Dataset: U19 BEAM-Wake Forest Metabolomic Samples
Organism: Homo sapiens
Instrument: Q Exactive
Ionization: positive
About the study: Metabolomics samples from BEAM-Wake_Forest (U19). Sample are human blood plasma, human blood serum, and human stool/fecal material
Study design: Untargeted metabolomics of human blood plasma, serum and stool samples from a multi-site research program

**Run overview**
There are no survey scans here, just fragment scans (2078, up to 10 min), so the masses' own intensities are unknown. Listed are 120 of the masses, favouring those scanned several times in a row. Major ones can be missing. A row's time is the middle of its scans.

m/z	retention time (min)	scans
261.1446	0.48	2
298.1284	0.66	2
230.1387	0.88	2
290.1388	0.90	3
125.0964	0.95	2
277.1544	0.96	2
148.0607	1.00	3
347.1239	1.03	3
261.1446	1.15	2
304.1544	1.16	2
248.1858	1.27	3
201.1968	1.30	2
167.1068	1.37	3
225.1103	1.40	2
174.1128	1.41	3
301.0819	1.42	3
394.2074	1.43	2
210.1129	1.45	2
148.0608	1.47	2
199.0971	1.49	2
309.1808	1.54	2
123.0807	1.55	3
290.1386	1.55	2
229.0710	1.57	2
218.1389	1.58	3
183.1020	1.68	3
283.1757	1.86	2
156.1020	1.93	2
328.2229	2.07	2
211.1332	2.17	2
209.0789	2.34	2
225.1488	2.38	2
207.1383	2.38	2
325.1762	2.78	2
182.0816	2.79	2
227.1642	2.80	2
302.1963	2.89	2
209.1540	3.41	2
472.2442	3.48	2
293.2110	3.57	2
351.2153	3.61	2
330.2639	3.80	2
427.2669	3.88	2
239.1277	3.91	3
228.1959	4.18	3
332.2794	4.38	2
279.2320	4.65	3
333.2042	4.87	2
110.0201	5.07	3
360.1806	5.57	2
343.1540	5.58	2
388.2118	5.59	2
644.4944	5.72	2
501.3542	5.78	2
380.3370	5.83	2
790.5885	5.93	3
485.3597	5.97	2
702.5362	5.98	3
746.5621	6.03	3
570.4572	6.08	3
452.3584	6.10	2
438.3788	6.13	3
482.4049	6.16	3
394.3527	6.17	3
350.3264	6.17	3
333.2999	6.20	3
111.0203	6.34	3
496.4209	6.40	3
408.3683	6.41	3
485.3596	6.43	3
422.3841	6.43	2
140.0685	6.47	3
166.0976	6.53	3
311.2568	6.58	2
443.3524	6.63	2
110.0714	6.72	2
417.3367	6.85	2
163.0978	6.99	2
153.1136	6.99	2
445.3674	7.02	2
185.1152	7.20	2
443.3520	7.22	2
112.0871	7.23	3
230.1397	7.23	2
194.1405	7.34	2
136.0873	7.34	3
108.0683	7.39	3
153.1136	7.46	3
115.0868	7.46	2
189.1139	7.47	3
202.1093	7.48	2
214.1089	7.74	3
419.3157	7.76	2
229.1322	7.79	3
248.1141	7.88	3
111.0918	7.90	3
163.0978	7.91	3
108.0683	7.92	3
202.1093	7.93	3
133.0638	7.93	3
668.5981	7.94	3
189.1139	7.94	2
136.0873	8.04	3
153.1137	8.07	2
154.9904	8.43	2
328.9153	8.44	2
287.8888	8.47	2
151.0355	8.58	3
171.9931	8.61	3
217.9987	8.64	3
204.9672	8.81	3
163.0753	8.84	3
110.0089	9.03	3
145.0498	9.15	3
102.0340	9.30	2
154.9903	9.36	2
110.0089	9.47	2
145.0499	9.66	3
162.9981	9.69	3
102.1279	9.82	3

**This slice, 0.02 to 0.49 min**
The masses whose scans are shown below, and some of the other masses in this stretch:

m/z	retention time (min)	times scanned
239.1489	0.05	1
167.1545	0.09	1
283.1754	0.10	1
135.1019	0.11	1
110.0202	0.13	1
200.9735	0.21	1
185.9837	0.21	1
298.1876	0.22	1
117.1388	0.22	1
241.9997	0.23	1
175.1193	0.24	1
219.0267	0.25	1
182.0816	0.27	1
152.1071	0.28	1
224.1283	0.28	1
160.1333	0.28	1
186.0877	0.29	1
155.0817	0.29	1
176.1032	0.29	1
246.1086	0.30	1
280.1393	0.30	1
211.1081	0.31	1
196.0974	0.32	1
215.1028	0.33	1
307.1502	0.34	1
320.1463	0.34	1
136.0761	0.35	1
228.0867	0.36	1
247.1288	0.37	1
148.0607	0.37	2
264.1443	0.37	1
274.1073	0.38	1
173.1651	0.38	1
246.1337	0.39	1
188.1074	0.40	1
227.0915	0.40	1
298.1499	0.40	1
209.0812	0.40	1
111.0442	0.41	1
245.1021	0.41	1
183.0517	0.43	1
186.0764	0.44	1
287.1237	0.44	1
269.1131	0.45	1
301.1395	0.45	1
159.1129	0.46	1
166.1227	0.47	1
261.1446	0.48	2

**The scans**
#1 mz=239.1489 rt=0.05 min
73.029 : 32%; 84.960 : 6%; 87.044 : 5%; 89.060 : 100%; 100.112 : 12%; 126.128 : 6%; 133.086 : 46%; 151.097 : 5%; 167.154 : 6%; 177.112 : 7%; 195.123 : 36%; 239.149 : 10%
Ion formula C10H23O6+; adduct and structure open. Possibly formed in the source.
Peak assignments: 73.029 = C3H5O2+ | 87.044 = C4H7O2+ | 89.060 = C4H9O2+ (C6H14O4 lost) | 133.086 = C6H13O3+ (C4H10O3 lost) | 151.097 = C6H15O4+ (C4H8O2 lost) | 177.112 = C8H17O4+ (C2H6O2 lost) | 195.123 = C8H19O5+ (C2H4O lost) | 239.149 = C10H23O6+ precursor

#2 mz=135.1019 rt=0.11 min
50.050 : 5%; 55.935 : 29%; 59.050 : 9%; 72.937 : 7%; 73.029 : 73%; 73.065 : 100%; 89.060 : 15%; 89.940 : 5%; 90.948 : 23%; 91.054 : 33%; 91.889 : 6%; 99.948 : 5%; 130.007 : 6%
C6H15O3+; most likely C6H14O3 as [M+H]+. No structure assigned. Class: Organooxygen compounds.
Peak assignments: 59.050 = C3H7O+ (C3H8O2 lost) | 73.029 = C3H5O2+ | 73.065 = C4H9O+ (C2H6O2 lost) | 89.060 = C4H9O2+ (C2H6O lost)

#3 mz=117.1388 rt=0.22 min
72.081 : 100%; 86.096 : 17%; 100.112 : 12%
Ion formula C6H17N2+; adduct and structure open.
Peak assignments: 72.081 = C4H10N+ (C2H7N lost) | 86.096 = C5H12N+ (CH5N lost) | 100.112 = C6H14N+ (NH3 lost)

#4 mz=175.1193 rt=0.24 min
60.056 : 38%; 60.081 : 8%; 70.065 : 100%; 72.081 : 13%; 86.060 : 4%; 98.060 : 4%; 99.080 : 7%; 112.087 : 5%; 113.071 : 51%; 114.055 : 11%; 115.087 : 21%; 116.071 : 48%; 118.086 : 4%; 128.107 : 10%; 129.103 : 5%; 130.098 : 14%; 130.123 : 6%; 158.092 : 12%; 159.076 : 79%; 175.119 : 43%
C6H14N4O2, seen as [M+H]+; assigned to Arginine, NC(N)=NCCCC(N)C(=O)O.
Ranked candidates for C6H14N4O2 [M+H]+: Arginine, NC(N)=NCCCC(N)C(=O)O 0.91 | something else 0.09
Peak assignments: 60.081 = C3H10N+ (C3H5N3O2 lost) | 70.065 = C4H8N+ (C2H7N3O2 lost) | 72.081 = C4H10N+ (C2H5N3O2 lost) | 86.060 = C4H8NO+ (C2H7N3O lost) | 98.060 = C5H8NO+ (CH7N3O lost) | 112.087 = C5H10N3+ (CH5NO2 lost) | 113.071 = C5H9N2O+ (CH6N2O lost) | 114.055 = C5H8NO2+ (CH7N3 lost) | 115.087 = C5H11N2O+ (CH4N2O lost) | 116.071 = C5H10NO2+ (*CCCC(N)C(=O)O) | 118.086 = C5H12NO2+ (*CCCC(N)C(=O)O) | 130.098 = C5H12N3O+ (CH3NO lost) | 158.092 = C6H12N3O2+ (NH3 lost) | 175.119 = C6H15N4O2+ precursor

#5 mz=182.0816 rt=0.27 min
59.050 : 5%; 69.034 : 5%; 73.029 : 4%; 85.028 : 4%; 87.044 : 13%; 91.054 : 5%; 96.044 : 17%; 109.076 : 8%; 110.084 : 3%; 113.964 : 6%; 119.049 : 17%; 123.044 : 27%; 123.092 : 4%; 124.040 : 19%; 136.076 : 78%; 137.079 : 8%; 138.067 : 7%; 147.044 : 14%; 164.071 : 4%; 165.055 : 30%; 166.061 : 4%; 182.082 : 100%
Tentative: Tyrosine (C9H11NO3, [M+H]+), NC(Cc1ccc(O)cc1)C(=O)O, or a close isomer.
Peak assignments: 91.054 = C7H7+ (C2H5NO3 lost) | 119.049 = C8H7O+ (CH5NO2 lost) | 123.044 = C7H7O2+ (C2H5NO lost) | 136.076 = C8H10NO+ (CH2O2 lost) | 147.044 = C9H7O2+ (H2O + NH3 lost) | 165.055 = C9H9O3+ (NH3 lost) | 182.082 = C9H12NO3+ precursor

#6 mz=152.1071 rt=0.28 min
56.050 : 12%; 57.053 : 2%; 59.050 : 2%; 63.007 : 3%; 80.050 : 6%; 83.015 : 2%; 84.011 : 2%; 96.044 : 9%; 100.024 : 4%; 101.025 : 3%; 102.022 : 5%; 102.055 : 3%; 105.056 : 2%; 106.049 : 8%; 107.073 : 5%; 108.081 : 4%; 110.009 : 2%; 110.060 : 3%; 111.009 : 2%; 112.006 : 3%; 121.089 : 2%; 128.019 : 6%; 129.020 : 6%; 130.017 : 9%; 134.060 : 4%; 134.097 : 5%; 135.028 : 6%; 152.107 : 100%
C9H14NO+; most likely C9H13NO as [M+H]+. No structure assigned.

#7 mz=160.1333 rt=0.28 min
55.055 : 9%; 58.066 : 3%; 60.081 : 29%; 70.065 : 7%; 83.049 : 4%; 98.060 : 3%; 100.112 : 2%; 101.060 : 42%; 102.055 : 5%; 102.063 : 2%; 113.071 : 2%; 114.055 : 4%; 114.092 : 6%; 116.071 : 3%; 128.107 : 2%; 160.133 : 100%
Ion formula C8H18NO2+; adduct and structure open.
Peak assignments: 55.055 = C4H7+ (C4H11NO2 lost) | 58.066 = C3H8N+ (C5H10O2 lost) | 60.081 = C3H10N+ (C5H8O2 lost) | 70.065 = C4H8N+ (C4H10O2 lost) | 83.049 = C5H7O+ | 98.060 = C5H8NO+ | 100.112 = C6H14N+ (C2H4O2 lost) | 101.060 = C5H9O2+ (C3H9N lost) | 102.055 = C4H8NO2+ (C4H10 lost) | 114.092 = C6H12NO+ (C2H6O lost) | 116.071 = C5H10NO2+ (C3H8 lost) | 128.107 = C7H14NO+ (CH4O lost) | 160.133 = C8H18NO2+ precursor

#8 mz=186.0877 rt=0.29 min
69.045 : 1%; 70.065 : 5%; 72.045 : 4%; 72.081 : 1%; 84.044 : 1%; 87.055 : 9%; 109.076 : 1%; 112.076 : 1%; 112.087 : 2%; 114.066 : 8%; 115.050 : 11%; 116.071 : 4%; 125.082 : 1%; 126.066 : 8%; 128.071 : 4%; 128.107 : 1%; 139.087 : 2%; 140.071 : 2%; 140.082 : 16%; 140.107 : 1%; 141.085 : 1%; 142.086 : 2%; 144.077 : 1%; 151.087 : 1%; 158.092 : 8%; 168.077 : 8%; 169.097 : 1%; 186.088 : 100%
Ion formula probably C7H12N3O3+.
Peak assignments: 69.045 = C3H5N2+ (C4H7NO3 lost) | 70.065 = C4H8N+ (C3H4N2O3 lost) | 72.045 = C3H6NO+ (C4H6N2O2 lost) | 72.081 = C4H10N+ (C3H2N2O3 lost) | 84.044 = C4H6NO+ (C3H6N2O2 lost) | 87.055 = C3H7N2O+ (C4H5NO2 lost) | 109.076 = C6H9N2+ (CH3NO3 lost) | 112.076 = C6H10NO+ (CH2N2O2 lost) | 112.087 = C5H10N3+ (C2H2O3 lost) | 114.066 = C4H8N3O+ (C3H4O2 lost) | 115.050 = C4H7N2O2+ (C3H5NO lost) | 116.071 = C5H10NO2+ (C2H2N2O lost) | 126.066 = C5H8N3O+ (C2H4O2 lost) | 128.071 = C6H10NO2+ (CH2N2O lost) | 140.082 = C6H10N3O+ (CH2O2 lost) | 144.077 = C5H10N3O2+ (C2H2O lost) | 158.092 = C6H12N3O2+ (CO lost) | 168.077 = C7H10N3O2+ (H2O lost) | 186.088 = C7H12N3O3+ precursor

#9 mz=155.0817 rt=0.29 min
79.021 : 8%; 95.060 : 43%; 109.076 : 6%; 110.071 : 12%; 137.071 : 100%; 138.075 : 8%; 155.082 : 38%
C7H11N2O2+; most likely C7H10N2O2 as [M+H]+. No structure assigned.
Ranked candidates for C7H10N2O2 [M+H]+: 3-(1-methylimidazol-4-yl)propanoic acid, Cn1cnc(CCC(=O)O)c1 0.13 | something else 0.87
Peak assignments: 95.060 = C5H7N2+ (C2H4O2 lost) | 109.076 = C6H9N2+ (CH2O2 lost) | 137.071 = C7H9N2O+ (H2O lost) | 155.082 = C7H11N2O2+ precursor

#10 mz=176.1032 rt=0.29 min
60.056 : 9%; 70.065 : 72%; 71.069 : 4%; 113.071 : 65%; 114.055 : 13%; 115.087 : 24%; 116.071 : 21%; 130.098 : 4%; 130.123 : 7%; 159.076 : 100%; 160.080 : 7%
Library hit: Citrulline; C6H13N3O3; [M+H]+; NC(=O)NCCCC(N)C(=O)O. Isomers are not excluded.
Peak assignments: 70.065 = C4H8N+ (C2H6N2O3 lost) | 113.071 = C5H9N2O+ (CH5NO2 lost) | 114.055 = C5H8NO2+ (CH6N2O lost) | 115.087 = C5H11N2O+ (CH3NO2 lost) | 116.071 = C5H10NO2+ (*CCCC(N)C(=O)O) | 130.098 = C5H12N3O+ (CH2O2 lost) | 159.076 = C6H11N2O3+ (NH3 lost)

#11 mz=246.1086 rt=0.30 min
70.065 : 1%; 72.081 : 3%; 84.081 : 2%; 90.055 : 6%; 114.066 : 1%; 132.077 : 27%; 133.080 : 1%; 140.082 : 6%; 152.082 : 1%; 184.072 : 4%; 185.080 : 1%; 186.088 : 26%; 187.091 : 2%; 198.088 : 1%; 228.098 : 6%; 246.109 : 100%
Ion formula C9H16N3O5+; adduct and structure open.
Peak assignments: 70.065 = C4H8N+ (C5H8N2O5 lost) | 72.081 = C4H10N+ (C5H6N2O5 lost) | 84.081 = C5H10N+ (C4H6N2O5 lost) | 90.055 = C3H8NO2+ (C6H8N2O3 lost) | 114.066 = C4H8N3O+ (C5H8O4 lost) | 132.077 = C4H10N3O2+ (C5H6O3 lost) | 140.082 = C6H10N3O+ (C3H6O4 lost) | 152.082 = C7H10N3O+ (C2H6O4 lost) | 186.088 = C7H12N3O3+ (C2H4O2 lost) | 198.088 = C8H12N3O3+ (CH4O2 lost) | 228.098 = C9H14N3O4+ (H2O lost) | 246.109 = C9H16N3O5+ precursor

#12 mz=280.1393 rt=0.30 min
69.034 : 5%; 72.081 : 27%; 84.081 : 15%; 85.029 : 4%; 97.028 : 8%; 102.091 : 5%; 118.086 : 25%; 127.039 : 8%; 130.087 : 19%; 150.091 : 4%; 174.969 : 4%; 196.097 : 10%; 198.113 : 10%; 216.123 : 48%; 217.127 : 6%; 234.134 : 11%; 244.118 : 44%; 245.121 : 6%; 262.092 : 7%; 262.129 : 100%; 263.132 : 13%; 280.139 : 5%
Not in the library, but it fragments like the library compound (CC(C)(C)C(N)C(=O)OCC(=O)C(O)C(O)C(O)CO) offset by -14.0157 = -CH2. Formula C11H21NO7, [M+H]+. The formula is firmer than the structure.
Peak assignments: 72.081 = C4H10N+ | 84.081 = C5H10N+ (C6H12O7 lost) | 85.029 = C4H5O2+ (C7H17NO5 lost) | 97.028 = C5H5O2+ | 102.091 = C5H12NO+ (C6H10O6 lost) | 118.086 = C5H12NO2+ (C6H10O5 lost) | 130.087 = C6H12NO2+ (C5H10O5 lost) | 150.091 = C9H12NO+ | 196.097 = C10H14NO3+ | 198.113 = C10H16NO3+ | 216.123 = C10H18NO4+ (CH2O2 + H2O lost) | 234.134 = C10H20NO5+ (CH2O2 lost) | 244.118 = C11H18NO5+ (2 H2O lost) | 262.129 = C11H20NO6+ (H2O lost) | 280.139 = C11H22NO7+ precursor

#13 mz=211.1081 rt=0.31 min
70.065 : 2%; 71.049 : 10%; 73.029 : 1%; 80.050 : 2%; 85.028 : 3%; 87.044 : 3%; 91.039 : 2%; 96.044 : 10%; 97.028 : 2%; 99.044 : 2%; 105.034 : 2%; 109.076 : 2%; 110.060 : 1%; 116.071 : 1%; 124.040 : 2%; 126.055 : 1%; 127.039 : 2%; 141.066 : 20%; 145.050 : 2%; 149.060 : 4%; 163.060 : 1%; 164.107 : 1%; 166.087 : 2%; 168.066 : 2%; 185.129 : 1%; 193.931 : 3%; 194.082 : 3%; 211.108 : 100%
Ion formula C10H15N2O3+; adduct and structure open.
Peak assignments: 70.065 = C4H8N+ (C6H7NO3 lost) | 71.049 = C4H7O+ (C6H8N2O2 lost) | 73.029 = C3H5O2+ (C7H10N2O lost) | 80.050 = C5H6N+ (C5H9NO3 lost) | 85.028 = C4H5O2+ (C6H10N2O lost) | 87.044 = C4H7O2+ (C6H8N2O lost) | 91.039 = C3H7O3+ (C7H8N2 lost) | 96.044 = C5H6NO+ (C5H9NO2 lost) | 97.028 = C5H5O2+ (C5H10N2O lost) | 99.044 = C5H7O2+ (C5H8N2O lost) | 105.034 = C7H5O+ (C3H10N2O2 lost) | 109.076 = C6H9N2+ (C4H6O3 lost) | 110.060 = C6H8NO+ (C4H7NO2 lost) | 116.071 = C5H10NO2+ (C5H5NO lost) | 124.040 = C6H6NO2+ (C4H9NO lost) | 126.055 = C6H8NO2+ (C4H7NO lost) | 127.039 = C6H7O3+ (C4H8N2 lost) | 141.066 = C6H9N2O2+ (C4H6O lost) | 149.060 = C9H9O2+ (CH6N2O lost) | 166.087 = C9H12NO2+ (CH3NO lost) | 168.066 = C8H10NO3+ (C2H5N lost) | 194.082 = C10H12NO3+ (NH3 lost) | 211.108 = C10H15N2O3+ precursor

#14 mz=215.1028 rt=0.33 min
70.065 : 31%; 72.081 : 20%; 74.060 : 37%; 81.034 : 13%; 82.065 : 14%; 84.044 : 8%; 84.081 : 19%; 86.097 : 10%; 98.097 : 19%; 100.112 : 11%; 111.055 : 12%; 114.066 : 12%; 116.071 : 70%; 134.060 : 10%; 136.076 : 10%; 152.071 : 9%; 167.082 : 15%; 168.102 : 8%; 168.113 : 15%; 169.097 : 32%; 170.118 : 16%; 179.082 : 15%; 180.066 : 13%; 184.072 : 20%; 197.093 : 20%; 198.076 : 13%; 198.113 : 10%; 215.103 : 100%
C9H15N2O4+; most likely C9H14N2O4 as [M+H]+. No structure assigned. Class: Carboxylic acids and derivatives.
Peak assignments: 70.065 = C4H8N+ (C5H7NO4 lost) | 72.081 = C4H10N+ (C5H5NO4 lost) | 74.060 = C3H8NO+ (C6H7NO3 lost) | 81.034 = C5H5O+ (C4H10N2O3 lost) | 82.065 = C5H8N+ (C4H7NO4 lost) | 84.044 = C4H6NO+ (C5H9NO3 lost) | 84.081 = C5H10N+ (C4H5NO4 lost) | 86.097 = C5H12N+ (C4H3NO4 lost) | 98.097 = C6H12N+ (C3H3NO4 lost) | 100.112 = C6H14N+ (C3HNO4 lost) | 111.055 = C5H7N2O+ (C4H8O3 lost) | 116.071 = C5H10NO2+ (C4H5NO2 lost) | 134.060 = C8H8NO+ | 136.076 = C8H10NO+ (CH5NO3 lost) | 152.071 = C8H10NO2+ (CH5NO2 lost) | 167.082 = C8H11N2O2+ (CH4O2 lost) | 169.097 = C8H13N2O2+ (CH2O2 lost) | 179.082 = C9H11N2O2+ (2 H2O lost) | 180.066 = C9H10NO3+ (H2O + NH3 lost) | 197.093 = C9H13N2O3+ (H2O lost) | 198.076 = C9H12NO4+ (NH3 lost) | 215.103 = C9H15N2O4+ precursor

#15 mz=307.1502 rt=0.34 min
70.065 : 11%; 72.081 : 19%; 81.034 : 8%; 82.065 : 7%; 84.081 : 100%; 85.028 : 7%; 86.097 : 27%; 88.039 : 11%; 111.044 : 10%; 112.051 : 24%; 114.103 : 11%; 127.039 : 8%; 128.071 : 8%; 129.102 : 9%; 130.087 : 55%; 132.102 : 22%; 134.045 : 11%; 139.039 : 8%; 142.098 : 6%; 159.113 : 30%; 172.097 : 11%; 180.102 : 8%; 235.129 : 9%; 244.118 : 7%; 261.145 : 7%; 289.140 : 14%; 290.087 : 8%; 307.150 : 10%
Formula only (level 4): C12H22N2O7, [M+H]+.
Peak assignments: 70.065 = C4H8N+ | 72.081 = C4H10N+ | 81.034 = C5H5O+ | 82.065 = C5H8N+ | 84.081 = C5H10N+ | 85.028 = C4H5O2+ | 86.097 = C5H12N+ | 88.039 = C3H6NO2+ | 111.044 = C6H7O2+ (C6H16N2O5 lost) | 127.039 = C6H7O3+ (C6H16N2O4 lost) | 128.071 = C6H10NO2+ (C6H13NO5 lost) | 129.102 = C6H13N2O+ (C6H10O6 lost) | 130.087 = C6H12NO2+ (C6H11NO5 lost) | 132.102 = C6H14NO2+ (C6H9NO5 lost) | 134.045 = C4H8NO4+ (C8H15NO3 lost) | 139.039 = C7H7O3+ | 159.113 = C7H15N2O2+ (C5H8O5 lost) | 172.097 = C8H14NO3+ (C4H9NO4 lost) | 180.102 = C10H14NO2+ | 235.129 = C9H19N2O5+ (C3H4O2 lost) | 244.118 = C11H18NO5+ (CH5NO2 lost) | 261.145 = C11H21N2O5+ (CH2O2 lost) | 289.140 = C12H21N2O6+ (H2O lost) | 307.150 = C12H23N2O7+ precursor

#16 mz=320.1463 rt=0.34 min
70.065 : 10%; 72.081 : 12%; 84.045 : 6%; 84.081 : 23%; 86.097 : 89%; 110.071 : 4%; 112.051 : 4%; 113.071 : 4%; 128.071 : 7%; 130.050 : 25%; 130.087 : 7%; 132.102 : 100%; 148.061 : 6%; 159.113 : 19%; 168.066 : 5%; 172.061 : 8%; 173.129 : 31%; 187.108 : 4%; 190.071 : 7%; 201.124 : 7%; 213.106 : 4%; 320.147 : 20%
Ion formula probably C12H22N3O7+.
Peak assignments: 70.065 = C4H8N+ | 72.081 = C4H10N+ | 84.045 = C4H6NO+ | 84.081 = C5H10N+ | 86.097 = C5H12N+ | 110.071 = C5H8N3+ | 112.051 = C4H6N3O+ | 113.071 = C5H9N2O+ | 128.071 = C6H10NO2+ (C6H12N2O5 lost) | 130.050 = C5H8NO3+ (C7H14N2O4 lost) | 130.087 = C6H12NO2+ (C6H10N2O5 lost) | 132.102 = C6H14NO2+ (C6H8N2O5 lost) | 148.061 = C5H10NO4+ (C7H12N2O3 lost) | 159.113 = C7H15N2O2+ (C5H7NO5 lost) | 168.066 = C8H10NO3+ (C4H12N2O4 lost) | 172.061 = C7H10NO4+ (C5H12N2O3 lost) | 173.129 = C8H17N2O2+ (C4H5NO5 lost) | 187.108 = C8H15N2O3+ (C4H7NO4 lost) | 190.071 = C7H12NO5+ (C5H10N2O2 lost) | 201.124 = C9H17N2O3+ (C3H5NO4 lost) | 320.147 = C12H22N3O7+ precursor

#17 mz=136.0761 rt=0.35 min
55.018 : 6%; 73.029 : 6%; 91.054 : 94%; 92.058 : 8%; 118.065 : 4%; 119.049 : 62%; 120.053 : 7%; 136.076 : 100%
Ion formula C8H10NO+; adduct and structure open.
Peak assignments: 55.018 = C3H3O+ (C5H7N lost) | 91.054 = C7H7+ (CH3NO lost) | 118.065 = C8H8N+ (H2O lost) | 119.049 = C8H7O+ (NH3 lost) | 136.076 = C8H10NO+ precursor

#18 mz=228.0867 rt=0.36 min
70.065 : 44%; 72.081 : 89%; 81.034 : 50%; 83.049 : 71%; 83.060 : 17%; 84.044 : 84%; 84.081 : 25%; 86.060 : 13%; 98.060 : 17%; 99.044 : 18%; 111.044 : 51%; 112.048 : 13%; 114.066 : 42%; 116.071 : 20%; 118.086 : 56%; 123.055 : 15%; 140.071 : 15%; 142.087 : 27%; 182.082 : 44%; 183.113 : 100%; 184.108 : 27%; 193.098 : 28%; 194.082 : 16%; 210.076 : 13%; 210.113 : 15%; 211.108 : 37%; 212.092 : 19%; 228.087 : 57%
Ion formula probably C10H14NO5+.
Peak assignments: 70.065 = C4H8N+ (C6H6O5 lost) | 72.081 = C4H10N+ (C6H4O5 lost) | 81.034 = C5H5O+ (C5H9NO4 lost) | 83.049 = C5H7O+ (C5H7NO4 lost) | 84.044 = C4H6NO+ (C6H8O4 lost) | 84.081 = C5H10N+ (C5H4O5 lost) | 86.060 = C4H8NO+ (C6H6O4 lost) | 98.060 = C5H8NO+ (C5H6O4 lost) | 99.044 = C5H7O2+ (C5H7NO3 lost) | 111.044 = C6H7O2+ (C4H7NO3 lost) | 116.071 = C5H10NO2+ (C5H4O3 lost) | 140.071 = C7H10NO2+ (C3H4O3 lost) | 142.087 = C7H12NO2+ (C3H2O3 lost) | 182.082 = C9H12NO3+ (CH2O2 lost) | 210.076 = C10H12NO4+ (H2O lost) | 228.087 = C10H14NO5+ precursor

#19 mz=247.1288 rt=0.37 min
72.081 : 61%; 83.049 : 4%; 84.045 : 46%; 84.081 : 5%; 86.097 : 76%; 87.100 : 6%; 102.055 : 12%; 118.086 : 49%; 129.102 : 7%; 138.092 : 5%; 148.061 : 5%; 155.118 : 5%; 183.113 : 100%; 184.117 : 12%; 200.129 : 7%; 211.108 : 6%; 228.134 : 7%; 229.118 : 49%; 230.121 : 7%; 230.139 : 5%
C10H19N2O5+; most likely C10H18N2O5 as [M+H]+. No structure assigned.
Ranked candidates for C10H18N2O5 [M+H]+: H-glu-val-oh, CC(C)C(NC(=O)C(N)CCC(=O)O)C(=O)O 0.49 | gamma-glutamylvaline, CC(C)C(NC(=O)CCC(N)C(=O)O)C(=O)O 0.09 | something else 0.42
Peak assignments: 72.081 = C4H10N+ (C6H9NO5 lost) | 83.049 = C5H7O+ (C5H12N2O4 lost) | 84.045 = C4H6NO+ (C6H13NO4 lost) | 84.081 = C5H10N+ (C5H9NO5 lost) | 86.097 = C5H12N+ (C5H7NO5 lost) | 102.055 = C4H8NO2+ (C6H11NO3 lost) | 118.086 = C5H12NO2+ (C5H7NO3 lost) | 129.102 = C6H13N2O+ (C4H6O4 lost) | 138.092 = C8H12NO+ (C2H7NO4 lost) | 148.061 = C5H10NO4+ (C5H9NO lost) | 155.118 = C8H15N2O+ (C2H4O4 lost) | 183.113 = C9H15N2O2+ (CH2O2 + H2O lost) | 211.108 = C10H15N2O3+ (2 H2O lost) | 229.118 = C10H17N2O4+ (H2O lost)

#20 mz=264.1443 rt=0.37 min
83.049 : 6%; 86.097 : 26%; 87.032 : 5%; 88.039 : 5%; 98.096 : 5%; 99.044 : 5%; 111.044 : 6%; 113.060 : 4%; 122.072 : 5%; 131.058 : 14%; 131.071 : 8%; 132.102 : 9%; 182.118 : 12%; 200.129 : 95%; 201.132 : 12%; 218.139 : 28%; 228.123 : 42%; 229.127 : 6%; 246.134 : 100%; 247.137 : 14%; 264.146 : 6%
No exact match. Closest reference: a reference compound, CC(C)CC(NC(C=O)C(O)C(O)C(O)CO)C(=O)O ([M+H]+ 294.1547), shifted by -30.0106 (-CH2O). That gives C11H21NO6 ([M+H]+). Treat the relationship as a lead only.
Peak assignments: 86.097 = C5H12N+ (C6H10O6 lost) | 88.039 = C3H6NO2+ (C8H16O4 lost) | 98.096 = C6H12N+ (C5H10O6 lost) | 99.044 = C5H7O2+ (C6H15NO4 lost) | 132.102 = C6H14NO2+ (C5H8O4 lost) | 182.118 = C10H16NO2+ | 200.129 = C10H18NO3+ (CH2O2 + H2O lost) | 218.139 = C10H20NO4+ (CH2O2 lost) | 228.123 = C11H18NO4+ (2 H2O lost) | 246.134 = C11H20NO5+ (H2O lost) | 264.146 = C11H22NO6+ precursor

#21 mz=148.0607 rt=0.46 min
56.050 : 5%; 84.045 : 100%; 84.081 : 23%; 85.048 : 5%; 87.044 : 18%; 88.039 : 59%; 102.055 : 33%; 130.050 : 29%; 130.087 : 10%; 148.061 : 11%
C5H10NO4+; most likely C5H9NO4 as [M+H]+. No structure assigned. Class: Carboxylic acids and derivatives.
Ranked candidates for C5H9NO4 [M+H]+: glutamic acid, NC(CCC(=O)O)C(=O)O 0.50 | CC(N)(CC(=O)O)C(=O)O 0.08 | 3-Aminopentanedioic acid, NC(CC(=O)O)CC(=O)O 0.07 | N-methyl-d-aspartic acid, CNC(CC(=O)O)C(=O)O 0.03 | something else 0.32
Peak assignments: 56.050 = C3H6N+ (C2H4O4 lost) | 84.045 = C4H6NO+ (CH2O2 + H2O lost) | 87.044 = C4H7O2+ (CH3NO2 lost) | 88.039 = C3H6NO2+ (C2H4O2 lost) | 102.055 = C4H8NO2+ (CH2O2 lost) | 130.050 = C5H8NO3+ (H2O lost) | 148.061 = C5H10NO4+ precursor

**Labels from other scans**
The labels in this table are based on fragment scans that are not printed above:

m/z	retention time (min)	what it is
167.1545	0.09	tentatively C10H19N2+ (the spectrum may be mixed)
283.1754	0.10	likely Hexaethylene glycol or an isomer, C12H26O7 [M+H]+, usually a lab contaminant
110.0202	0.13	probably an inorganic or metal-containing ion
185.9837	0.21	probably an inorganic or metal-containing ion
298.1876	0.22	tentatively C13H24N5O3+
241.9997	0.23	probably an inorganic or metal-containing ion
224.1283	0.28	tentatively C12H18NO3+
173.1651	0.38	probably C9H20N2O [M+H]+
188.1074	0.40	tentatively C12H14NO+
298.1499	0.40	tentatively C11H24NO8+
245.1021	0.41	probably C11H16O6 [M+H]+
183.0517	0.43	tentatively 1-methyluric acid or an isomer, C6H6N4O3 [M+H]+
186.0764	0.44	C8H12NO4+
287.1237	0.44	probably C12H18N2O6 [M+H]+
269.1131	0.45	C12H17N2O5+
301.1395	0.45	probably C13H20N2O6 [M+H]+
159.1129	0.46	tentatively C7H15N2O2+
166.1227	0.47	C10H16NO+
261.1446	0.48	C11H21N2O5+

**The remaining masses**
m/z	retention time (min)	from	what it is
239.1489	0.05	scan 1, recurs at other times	C10H23O6+ (perhaps background, or a peak's tail)
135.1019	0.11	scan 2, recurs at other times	probably C6H14O3 [M+H]+ (perhaps background, or a peak's tail)
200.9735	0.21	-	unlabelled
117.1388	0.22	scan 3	C6H17N2+
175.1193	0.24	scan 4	Arginine, C6H14N4O2 [M+H]+
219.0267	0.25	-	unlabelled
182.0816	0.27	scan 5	tentatively Tyrosine or an isomer, C9H11NO3 [M+H]+
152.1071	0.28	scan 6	probably C9H13NO [M+H]+
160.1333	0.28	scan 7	C8H18NO2+
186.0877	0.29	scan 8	tentatively C7H12N3O3+
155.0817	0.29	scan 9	probably C7H10N2O2 [M+H]+
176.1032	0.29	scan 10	putatively Citrulline, C6H13N3O3 [M+H]+
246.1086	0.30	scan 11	C9H16N3O5+
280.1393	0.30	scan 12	probably C11H21NO7 [M+H]+
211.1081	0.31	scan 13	C10H15N2O3+
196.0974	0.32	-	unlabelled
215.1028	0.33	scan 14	probably C9H14N2O4 [M+H]+
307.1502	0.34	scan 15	probably C12H22N2O7 [M+H]+
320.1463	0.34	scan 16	tentatively C12H22N3O7+
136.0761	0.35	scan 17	C8H10NO+
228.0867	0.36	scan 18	tentatively C10H14NO5+
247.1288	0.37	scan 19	probably C10H18N2O5 [M+H]+
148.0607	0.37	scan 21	probably C5H9NO4 [M+H]+
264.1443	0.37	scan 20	probably C11H21NO6 [M+H]+
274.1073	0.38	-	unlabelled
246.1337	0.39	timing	probably [M+H-H2O]+ of the molecule that gives 264.1443 (C11H21NO6)
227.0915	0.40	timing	probably [M+H-H2O]+ of the molecule that gives 245.1021 (C11H16O6)
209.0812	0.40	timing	probably [M+H-2H2O]+ of the molecule that gives 245.1021 (C11H16O6)
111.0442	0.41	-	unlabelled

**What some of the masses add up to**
- At 0.37 min, 2 masses probably come from one molecule, C11H21NO6: 264.1443 [M+H]+ and 246.1337 [M+H-H2O]+.
- At 0.41 min, 3 masses probably come from one molecule, C11H16O6: 245.1021 [M+H]+, 227.0915 [M+H-H2O]+ and 209.0812 [M+H-2H2O]+.